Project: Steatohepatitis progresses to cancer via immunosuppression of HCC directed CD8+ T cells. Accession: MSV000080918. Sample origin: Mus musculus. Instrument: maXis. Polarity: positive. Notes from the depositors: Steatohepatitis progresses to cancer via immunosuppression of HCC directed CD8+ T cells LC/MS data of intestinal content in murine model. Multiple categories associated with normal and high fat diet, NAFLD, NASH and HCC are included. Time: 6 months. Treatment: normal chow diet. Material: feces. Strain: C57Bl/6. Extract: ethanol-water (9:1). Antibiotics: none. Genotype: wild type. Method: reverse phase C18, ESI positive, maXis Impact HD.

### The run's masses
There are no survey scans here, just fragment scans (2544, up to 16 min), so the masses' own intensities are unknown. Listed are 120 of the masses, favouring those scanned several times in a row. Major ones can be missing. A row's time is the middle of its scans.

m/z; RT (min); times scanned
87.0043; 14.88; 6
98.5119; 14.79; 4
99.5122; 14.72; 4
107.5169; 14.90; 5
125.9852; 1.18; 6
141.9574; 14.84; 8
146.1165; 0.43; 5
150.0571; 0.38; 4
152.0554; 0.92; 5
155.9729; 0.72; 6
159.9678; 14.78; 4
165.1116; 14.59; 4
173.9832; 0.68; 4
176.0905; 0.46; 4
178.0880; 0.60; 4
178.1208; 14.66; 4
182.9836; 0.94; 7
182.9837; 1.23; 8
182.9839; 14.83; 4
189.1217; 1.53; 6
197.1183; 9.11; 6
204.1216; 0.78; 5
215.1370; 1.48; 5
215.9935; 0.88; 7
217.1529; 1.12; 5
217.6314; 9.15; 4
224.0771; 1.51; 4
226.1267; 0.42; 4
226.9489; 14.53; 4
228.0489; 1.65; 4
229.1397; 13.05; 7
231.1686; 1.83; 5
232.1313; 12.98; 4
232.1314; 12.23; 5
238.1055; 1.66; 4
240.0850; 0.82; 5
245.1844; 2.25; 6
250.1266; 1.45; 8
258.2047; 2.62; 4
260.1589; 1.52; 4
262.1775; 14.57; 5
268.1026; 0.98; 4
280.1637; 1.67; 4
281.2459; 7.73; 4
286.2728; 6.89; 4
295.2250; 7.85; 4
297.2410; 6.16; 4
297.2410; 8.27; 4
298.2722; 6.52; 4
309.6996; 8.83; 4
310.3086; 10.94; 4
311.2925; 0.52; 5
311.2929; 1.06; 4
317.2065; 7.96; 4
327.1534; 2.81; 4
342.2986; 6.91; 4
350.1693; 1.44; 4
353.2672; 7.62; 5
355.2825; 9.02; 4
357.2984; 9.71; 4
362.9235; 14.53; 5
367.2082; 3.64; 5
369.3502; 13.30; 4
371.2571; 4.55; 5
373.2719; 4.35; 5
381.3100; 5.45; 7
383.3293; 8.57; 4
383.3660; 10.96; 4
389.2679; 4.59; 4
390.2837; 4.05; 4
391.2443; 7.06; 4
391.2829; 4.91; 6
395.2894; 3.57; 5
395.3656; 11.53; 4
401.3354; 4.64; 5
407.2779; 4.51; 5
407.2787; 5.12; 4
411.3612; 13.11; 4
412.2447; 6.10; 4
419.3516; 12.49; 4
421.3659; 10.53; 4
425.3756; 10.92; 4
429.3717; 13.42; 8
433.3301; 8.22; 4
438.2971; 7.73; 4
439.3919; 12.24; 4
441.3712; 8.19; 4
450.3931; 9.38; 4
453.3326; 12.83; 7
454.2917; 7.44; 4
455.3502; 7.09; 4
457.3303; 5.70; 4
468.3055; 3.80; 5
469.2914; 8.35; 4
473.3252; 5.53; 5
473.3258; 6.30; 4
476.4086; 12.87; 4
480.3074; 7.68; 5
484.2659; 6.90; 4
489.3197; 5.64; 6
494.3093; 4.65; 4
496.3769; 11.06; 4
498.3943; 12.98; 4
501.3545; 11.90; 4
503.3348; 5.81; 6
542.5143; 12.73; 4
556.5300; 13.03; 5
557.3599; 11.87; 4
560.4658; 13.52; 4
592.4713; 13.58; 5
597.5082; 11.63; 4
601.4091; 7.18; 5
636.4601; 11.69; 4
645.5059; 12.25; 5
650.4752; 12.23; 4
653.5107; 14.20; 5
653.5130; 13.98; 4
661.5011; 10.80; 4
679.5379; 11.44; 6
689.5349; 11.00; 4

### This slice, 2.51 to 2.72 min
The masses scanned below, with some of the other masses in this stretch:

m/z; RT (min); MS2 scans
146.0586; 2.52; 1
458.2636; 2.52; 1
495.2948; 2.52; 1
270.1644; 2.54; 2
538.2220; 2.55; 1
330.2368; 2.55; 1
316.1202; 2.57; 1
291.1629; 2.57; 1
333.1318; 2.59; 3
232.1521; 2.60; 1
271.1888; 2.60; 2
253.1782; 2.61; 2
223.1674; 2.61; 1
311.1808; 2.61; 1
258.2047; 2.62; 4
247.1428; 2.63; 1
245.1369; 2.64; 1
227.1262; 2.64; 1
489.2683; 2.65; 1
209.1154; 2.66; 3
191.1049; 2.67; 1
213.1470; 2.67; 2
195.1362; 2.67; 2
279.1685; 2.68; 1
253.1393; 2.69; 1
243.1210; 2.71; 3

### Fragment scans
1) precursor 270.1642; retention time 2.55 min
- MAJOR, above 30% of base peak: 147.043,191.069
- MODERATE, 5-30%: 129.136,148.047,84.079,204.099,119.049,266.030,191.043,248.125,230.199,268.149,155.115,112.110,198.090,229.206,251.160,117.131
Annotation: No confident match or formula.

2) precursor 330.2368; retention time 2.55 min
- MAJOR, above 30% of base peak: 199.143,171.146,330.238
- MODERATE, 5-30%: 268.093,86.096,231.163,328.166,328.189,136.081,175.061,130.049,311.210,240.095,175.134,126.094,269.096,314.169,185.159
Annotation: Tentative composition C16H32N3O4+.

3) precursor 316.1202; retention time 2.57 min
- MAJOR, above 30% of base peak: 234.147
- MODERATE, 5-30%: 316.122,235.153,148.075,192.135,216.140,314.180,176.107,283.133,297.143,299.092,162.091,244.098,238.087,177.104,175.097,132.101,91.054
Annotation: Tentative composition C14H22NO5S+. Confidence 0.59.
Peaks:
  91.054 C7H7+
  132.101 C6H14NO2+
  148.075 C9H10NO+
  162.091 C10H12NO+
  216.140 C11H22NOS+
  234.147 C14H20NO2+
  238.087 C12H16NO2S+
  244.098 C11H18NO3S+
  299.092 C14H19O5S+
  316.122 C14H22NO5S+ precursor

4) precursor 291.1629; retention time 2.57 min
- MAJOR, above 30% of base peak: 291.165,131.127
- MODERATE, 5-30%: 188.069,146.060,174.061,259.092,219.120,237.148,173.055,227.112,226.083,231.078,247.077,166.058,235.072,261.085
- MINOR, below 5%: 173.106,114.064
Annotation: Small ions: 131.127 C5H15N4+, 114.064 C4H8N3O+.

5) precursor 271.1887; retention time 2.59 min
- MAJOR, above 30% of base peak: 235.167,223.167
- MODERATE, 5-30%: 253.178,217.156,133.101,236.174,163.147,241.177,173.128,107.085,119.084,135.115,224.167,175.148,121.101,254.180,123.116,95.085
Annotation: Ion C15H27O4+, likely [M+H]+ of C15H26O4; structure open. Confidence 0.82.
Peaks:
  95.085 C7H11+
  107.085 C8H11+
  119.084 C9H11+
  121.101 C9H13+
  123.116 C9H15+
  133.101 C10H13+
  135.115 C10H15+
  163.147 C12H19+
  175.148 C13H19+
  217.156 C15H21O+
  223.167 C14H23O2+
  235.167 C15H23O2+
  236.174 C15H24O2+•
  241.177 C14H25O3+
  253.178 C15H25O3+

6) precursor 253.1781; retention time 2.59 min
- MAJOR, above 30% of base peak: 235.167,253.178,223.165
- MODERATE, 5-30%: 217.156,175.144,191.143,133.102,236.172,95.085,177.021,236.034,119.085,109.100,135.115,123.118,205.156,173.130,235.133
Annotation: Comes out with scan 5, and together they fit one molecule, C15H26O4, as [M+H]+ there and [M+H-H2O]+ here. So this ion is probably C15H25O3+.
Peaks:
  95.085 C7H11+
  109.100 C8H13+
  119.085 C9H11+
  173.130 C13H17+
  191.143 C13H19O+
  217.156 C15H21O+
  235.167 C15H23O2+
  253.178 C15H25O3+ precursor

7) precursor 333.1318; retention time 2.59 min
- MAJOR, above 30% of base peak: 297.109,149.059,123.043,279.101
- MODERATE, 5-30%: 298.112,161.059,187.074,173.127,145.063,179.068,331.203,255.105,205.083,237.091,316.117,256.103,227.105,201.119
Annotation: Ion formula C18H21O6+; adduct and structure open. Confidence 1.00.
Peaks:
  123.043 C7H7O2+
  145.063 C10H9O+
  149.059 C9H9O2+
  161.059 C10H9O2+
  179.068 C10H11O3+
  187.074 C12H11O2+
  205.083 C12H13O3+
  227.105 C15H15O2+
  237.091 C16H13O2+
  279.101 C18H15O3+
  297.109 C18H17O4+

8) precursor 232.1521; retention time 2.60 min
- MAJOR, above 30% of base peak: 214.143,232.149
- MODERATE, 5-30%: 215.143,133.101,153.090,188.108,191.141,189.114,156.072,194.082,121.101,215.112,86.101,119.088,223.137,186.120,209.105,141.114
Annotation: Tentative composition C11H22NO4+. Confidence 0.57.
Peaks:
  121.101 C9H13+
  133.101 C10H13+
  153.090 C9H13O2+
  214.143 C11H20NO3+

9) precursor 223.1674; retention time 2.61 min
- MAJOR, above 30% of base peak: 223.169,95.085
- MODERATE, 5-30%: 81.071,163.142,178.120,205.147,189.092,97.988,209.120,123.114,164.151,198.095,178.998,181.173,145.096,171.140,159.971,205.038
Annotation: Ion formula C14H23O2+; adduct and structure open. A better scan would help confirm this.

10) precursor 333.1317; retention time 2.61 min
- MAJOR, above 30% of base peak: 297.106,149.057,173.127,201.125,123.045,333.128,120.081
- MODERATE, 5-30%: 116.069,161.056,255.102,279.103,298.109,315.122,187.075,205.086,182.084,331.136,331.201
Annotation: Reads as calcium adduct ion (CaC12H25N2O6+). Confidence 0.50.

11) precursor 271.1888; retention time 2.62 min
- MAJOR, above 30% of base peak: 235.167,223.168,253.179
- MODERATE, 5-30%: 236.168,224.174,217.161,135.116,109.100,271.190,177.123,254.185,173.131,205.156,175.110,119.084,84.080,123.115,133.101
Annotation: Ion C15H27O4+, likely [M+H]+ of C15H26O4; structure open. Confidence 0.80.
Peaks:
  109.100 C8H13+
  119.084 C9H11+
  123.115 C9H15+
  133.101 C10H13+
  135.116 C10H15+
  173.131 C13H17+
  175.110 C12H15O+
  223.168 C14H23O2+
  235.167 C15H23O2+
  253.179 C15H25O3+
  271.190 C15H27O4+ precursor

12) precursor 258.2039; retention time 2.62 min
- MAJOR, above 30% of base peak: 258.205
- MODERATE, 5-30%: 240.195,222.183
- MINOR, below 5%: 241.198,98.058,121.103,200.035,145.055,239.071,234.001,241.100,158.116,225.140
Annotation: Ion C14H28NO3+, likely [M+H]+ of C14H27NO3; structure open. A better scan would help confirm this. Confidence 0.75.
Peaks:
  98.058 C5H8NO+
  222.183 C14H24NO+
  240.195 C14H26NO2+
  258.205 C14H28NO3+ precursor

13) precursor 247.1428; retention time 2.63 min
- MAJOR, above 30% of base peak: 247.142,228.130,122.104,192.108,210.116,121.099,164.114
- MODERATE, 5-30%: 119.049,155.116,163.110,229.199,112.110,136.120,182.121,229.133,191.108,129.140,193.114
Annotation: Tentative composition C14H19N2O2+. The call may need more than this one scan.

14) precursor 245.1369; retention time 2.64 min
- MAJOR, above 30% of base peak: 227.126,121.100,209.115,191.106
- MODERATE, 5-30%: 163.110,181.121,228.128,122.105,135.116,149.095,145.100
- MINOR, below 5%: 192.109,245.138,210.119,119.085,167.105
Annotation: Ion C12H21O5+, likely [M+H]+ of C12H20O5; structure open. Confidence 0.97.
Peaks:
  121.100 C9H13+
  135.116 C10H15+
  145.100 C11H13+
  149.095 C10H13O+
  163.110 C11H15O+
  181.121 C11H17O2+
  191.106 C12H15O2+
  209.115 C12H17O3+
  227.126 C12H19O4+
  245.138 C12H21O5+ precursor

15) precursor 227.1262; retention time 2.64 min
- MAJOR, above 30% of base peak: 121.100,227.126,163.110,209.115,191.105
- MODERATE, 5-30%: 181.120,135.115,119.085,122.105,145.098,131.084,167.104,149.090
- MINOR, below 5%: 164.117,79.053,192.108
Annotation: Appears at about the same time as scan 14, and the two masses fit one molecule, C12H20O5, as [M+H]+ there and [M+H-H2O]+ here. So this ion is probably C12H19O4+.
Peaks:
  119.085 C9H11+
  121.100 C9H13+
  131.084 C10H11+
  135.115 C10H15+
  163.110 C11H15O+
  181.120 C11H17O2+
  191.105 C12H15O2+
  209.115 C12H17O3+
  227.126 C12H19O4+ precursor

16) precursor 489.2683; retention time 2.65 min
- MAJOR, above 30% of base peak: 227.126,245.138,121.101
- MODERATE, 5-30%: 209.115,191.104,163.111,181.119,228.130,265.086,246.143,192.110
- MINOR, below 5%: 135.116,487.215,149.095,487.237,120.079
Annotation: Appears at about the same time as scan 14, and the two masses fit one molecule, C12H20O5, as [M+H]+ there and [2M+H]+ here. So this ion is probably C24H41O10+.
Peaks:
  121.101 C9H13+
  135.116 C10H15+
  163.111 C11H15O+
  191.104 C12H15O2+
  209.115 C12H17O3+
  227.126 C12H19O4+
  245.138 C12H21O5+

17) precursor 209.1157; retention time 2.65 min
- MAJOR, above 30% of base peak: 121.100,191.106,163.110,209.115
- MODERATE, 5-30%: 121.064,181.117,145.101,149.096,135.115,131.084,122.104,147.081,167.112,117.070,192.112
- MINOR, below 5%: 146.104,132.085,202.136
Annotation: Comes out with scan 14, and the two masses fit one molecule, C12H20O5, as [M+H]+ there and [M+H-2H2O]+ here. That would make the ion C12H17O3+.
Peaks:
  117.070 C9H9+
  121.064 C8H9O+
  121.100 C9H13+
  131.084 C10H11+
  135.115 C10H15+
  145.101 C11H13+
  147.081 C10H11O+
  149.096 C10H13O+
  163.110 C11H15O+
  191.106 C12H15O2+
  209.115 C12H17O3+ precursor

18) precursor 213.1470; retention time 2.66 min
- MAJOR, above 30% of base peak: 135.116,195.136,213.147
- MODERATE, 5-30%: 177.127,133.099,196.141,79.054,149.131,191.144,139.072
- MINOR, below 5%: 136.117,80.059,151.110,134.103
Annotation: Ion C12H21O3+, likely [M+H]+ of C12H20O3; structure open. Confidence 0.93.
Peaks:
  79.054 C6H7+
  135.116 C10H15+
  149.131 C11H17+
  177.127 C12H17O+
  195.136 C12H19O2+
  213.147 C12H21O3+ precursor
Structure candidates for C12H20O3 [M+H]+, most likely first:
  cucurbic acid, CCC=CCC1C(O)CCC1CC(=O)O (49%)
  CCC=CCC1CCC(O)C1CC(=O)O (4%)
  CCCCCC12OC(=O)CC1CCC2O (3%)
  something else (44%)

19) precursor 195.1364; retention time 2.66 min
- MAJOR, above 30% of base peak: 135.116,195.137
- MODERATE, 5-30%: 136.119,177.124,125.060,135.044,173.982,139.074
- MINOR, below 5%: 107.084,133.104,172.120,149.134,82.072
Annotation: Appears at about the same time as scan 18, and the two masses fit one molecule, C12H20O3, as [M+H]+ there and [M+H-H2O]+ here. That would make the ion C12H19O2+.
Peaks:
  107.084 C8H11+
  135.116 C10H15+
  139.074 C8H11O2+
  195.137 C12H19O2+ precursor
Structure candidates for C12H18O2 [M+H]+, most likely first:
  C=C(C)C1CC=C(C)C(OC(C)=O)C1 (22%)
  (4-prop-1-en-2-ylcyclohexen-1-yl)methyl acetate, C=C(C)C1CC=C(COC(C)=O)CC1 (4%)
  something else (74%)

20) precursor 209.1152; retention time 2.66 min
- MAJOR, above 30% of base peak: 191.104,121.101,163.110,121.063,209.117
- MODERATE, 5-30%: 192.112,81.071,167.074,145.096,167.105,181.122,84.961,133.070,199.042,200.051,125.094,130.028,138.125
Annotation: Appears at about the same time as scan 14, and the two masses fit one molecule, C12H20O5, as [M+H]+ there and [M+H-2H2O]+ here. The ion is then C12H17O3+.
Peaks:
  121.063 C8H9O+
  121.101 C9H13+
  125.094 C8H13O+
  163.110 C11H15O+
  167.105 C10H15O2+
  181.122 C11H17O2+
  192.112 C12H16O2+•
  209.117 C12H17O3+ precursor

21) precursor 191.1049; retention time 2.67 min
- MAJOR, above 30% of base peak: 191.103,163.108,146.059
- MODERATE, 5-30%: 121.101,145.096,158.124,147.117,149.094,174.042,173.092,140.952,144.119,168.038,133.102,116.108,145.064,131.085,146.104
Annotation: Precursor loses C2H2O to 149.094, C2H6O to 145.064. Small ions: 131.085 C10H11+, 121.101 C9H13+.

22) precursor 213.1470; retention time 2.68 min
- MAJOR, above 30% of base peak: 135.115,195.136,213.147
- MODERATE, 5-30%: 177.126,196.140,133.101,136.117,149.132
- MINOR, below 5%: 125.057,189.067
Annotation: Ion C12H21O3+, likely [M+H]+ of C12H20O3; structure open. Confidence 0.97.
Peaks:
  133.101 C10H13+
  135.115 C10H15+
  149.132 C11H17+
  177.126 C12H17O+
  195.136 C12H19O2+
  213.147 C12H21O3+ precursor
Structure candidates for C12H20O3 [M+H]+, most likely first:
  cucurbic acid, CCC=CCC1C(O)CCC1CC(=O)O (26%)
  something else (74%)

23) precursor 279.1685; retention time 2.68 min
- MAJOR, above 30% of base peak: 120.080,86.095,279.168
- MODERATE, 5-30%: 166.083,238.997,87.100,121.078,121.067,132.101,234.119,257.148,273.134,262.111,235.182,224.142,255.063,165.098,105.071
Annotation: [M+H]+ of C15H22N2O3; a weak lead is H-Leu-Phe-OH, CC(C)CC(N)C(=O)NC(Cc1ccccc1)C(=O)O or something close to it. Confidence 0.58. Class: Carboxylic acids and derivatives.
Peaks:
  86.095 C5H12N+
  120.080 C8H10N+
  132.101 C6H14NO2+
  279.168 C15H23N2O3+ precursor
Structure candidates for C15H22N2O3 [M+H]+, most likely first:
  H-Leu-Phe-OH, CC(C)CC(N)C(=O)NC(Cc1ccccc1)C(=O)O (32%)
  H-Ile-Phe, CCC(C)C(N)C(=O)NC(Cc1ccccc1)C(=O)O (14%)
  something else (54%)

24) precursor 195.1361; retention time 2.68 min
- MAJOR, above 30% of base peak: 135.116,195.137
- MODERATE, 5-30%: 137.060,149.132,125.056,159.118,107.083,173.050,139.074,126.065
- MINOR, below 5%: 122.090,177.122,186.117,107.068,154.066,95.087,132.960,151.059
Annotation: Elutes with scan 18, and the two masses fit one molecule, C12H20O3, as [M+H]+ there and [M+H-H2O]+ here. That would make the ion C12H19O2+.
Peaks:
  135.116 C10H15+
  137.060 C8H9O2+
  139.074 C8H11O2+
  149.132 C11H17+
  195.137 C12H19O2+ precursor
Structure candidates for C12H18O2 [M+H]+, most likely first:
  C=C(C)C1CC=C(C)C(OC(C)=O)C1 (25%)
  (4-prop-1-en-2-ylcyclohexen-1-yl)methyl acetate, C=C(C)C1CC=C(COC(C)=O)CC1 (4%)
  something else (71%)

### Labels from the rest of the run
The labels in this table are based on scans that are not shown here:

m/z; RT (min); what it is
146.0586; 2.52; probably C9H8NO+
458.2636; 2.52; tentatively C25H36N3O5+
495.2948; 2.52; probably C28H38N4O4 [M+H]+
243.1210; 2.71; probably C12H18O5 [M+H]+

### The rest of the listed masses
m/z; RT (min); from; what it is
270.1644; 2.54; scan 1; not assigned
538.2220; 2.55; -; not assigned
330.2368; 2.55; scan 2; tentatively C16H32N3O4+
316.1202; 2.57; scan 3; tentatively C14H22NO5S+
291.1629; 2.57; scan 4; not assigned
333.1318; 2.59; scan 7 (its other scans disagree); C18H21O6+
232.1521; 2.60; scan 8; tentatively C11H22NO4+
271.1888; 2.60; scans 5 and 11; probably C15H26O4 [M+H]+
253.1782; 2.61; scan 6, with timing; probably [M+H-H2O]+ of the molecule that gives 271.1888 (C15H26O4)
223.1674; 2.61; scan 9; probably C14H23O2+
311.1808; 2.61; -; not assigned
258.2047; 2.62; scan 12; probably C14H27NO3 [M+H]+
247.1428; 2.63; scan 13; tentatively C14H19N2O2+
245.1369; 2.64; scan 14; probably C12H20O5 [M+H]+
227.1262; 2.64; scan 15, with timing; probably [M+H-H2O]+ of the molecule that gives 245.1369 (C12H20O5)
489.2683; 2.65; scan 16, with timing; probably [2M+H]+ of the molecule that gives 245.1369 (C12H20O5)
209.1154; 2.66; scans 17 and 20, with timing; probably [M+H-2H2O]+ of the molecule that gives 245.1369 (C12H20O5)
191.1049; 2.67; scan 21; not assigned
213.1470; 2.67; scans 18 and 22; probably C12H20O3 [M+H]+
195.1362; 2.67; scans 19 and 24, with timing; probably [M+H-H2O]+ of the molecule that gives 213.1470 (C12H20O3)
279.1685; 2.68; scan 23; tentatively H-Leu-Phe-OH or an isomer, C15H22N2O3 [M+H]+
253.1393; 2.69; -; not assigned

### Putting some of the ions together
- At 2.60 min, 2 masses probably come from one molecule, C15H26O4: 271.1888 [M+H]+ and 253.1782 [M+H-H2O]+.
- At 2.64 min, 4 masses probably come from one molecule, C12H20O5: 245.1369 [M+H]+, 227.1262 [M+H-H2O]+, 209.1154 [M+H-2H2O]+ and 489.2683 [2M+H]+.
- At 2.67 min, 2 masses probably come from one molecule, C12H20O3: 213.1470 [M+H]+ and 195.1362 [M+H-H2O]+.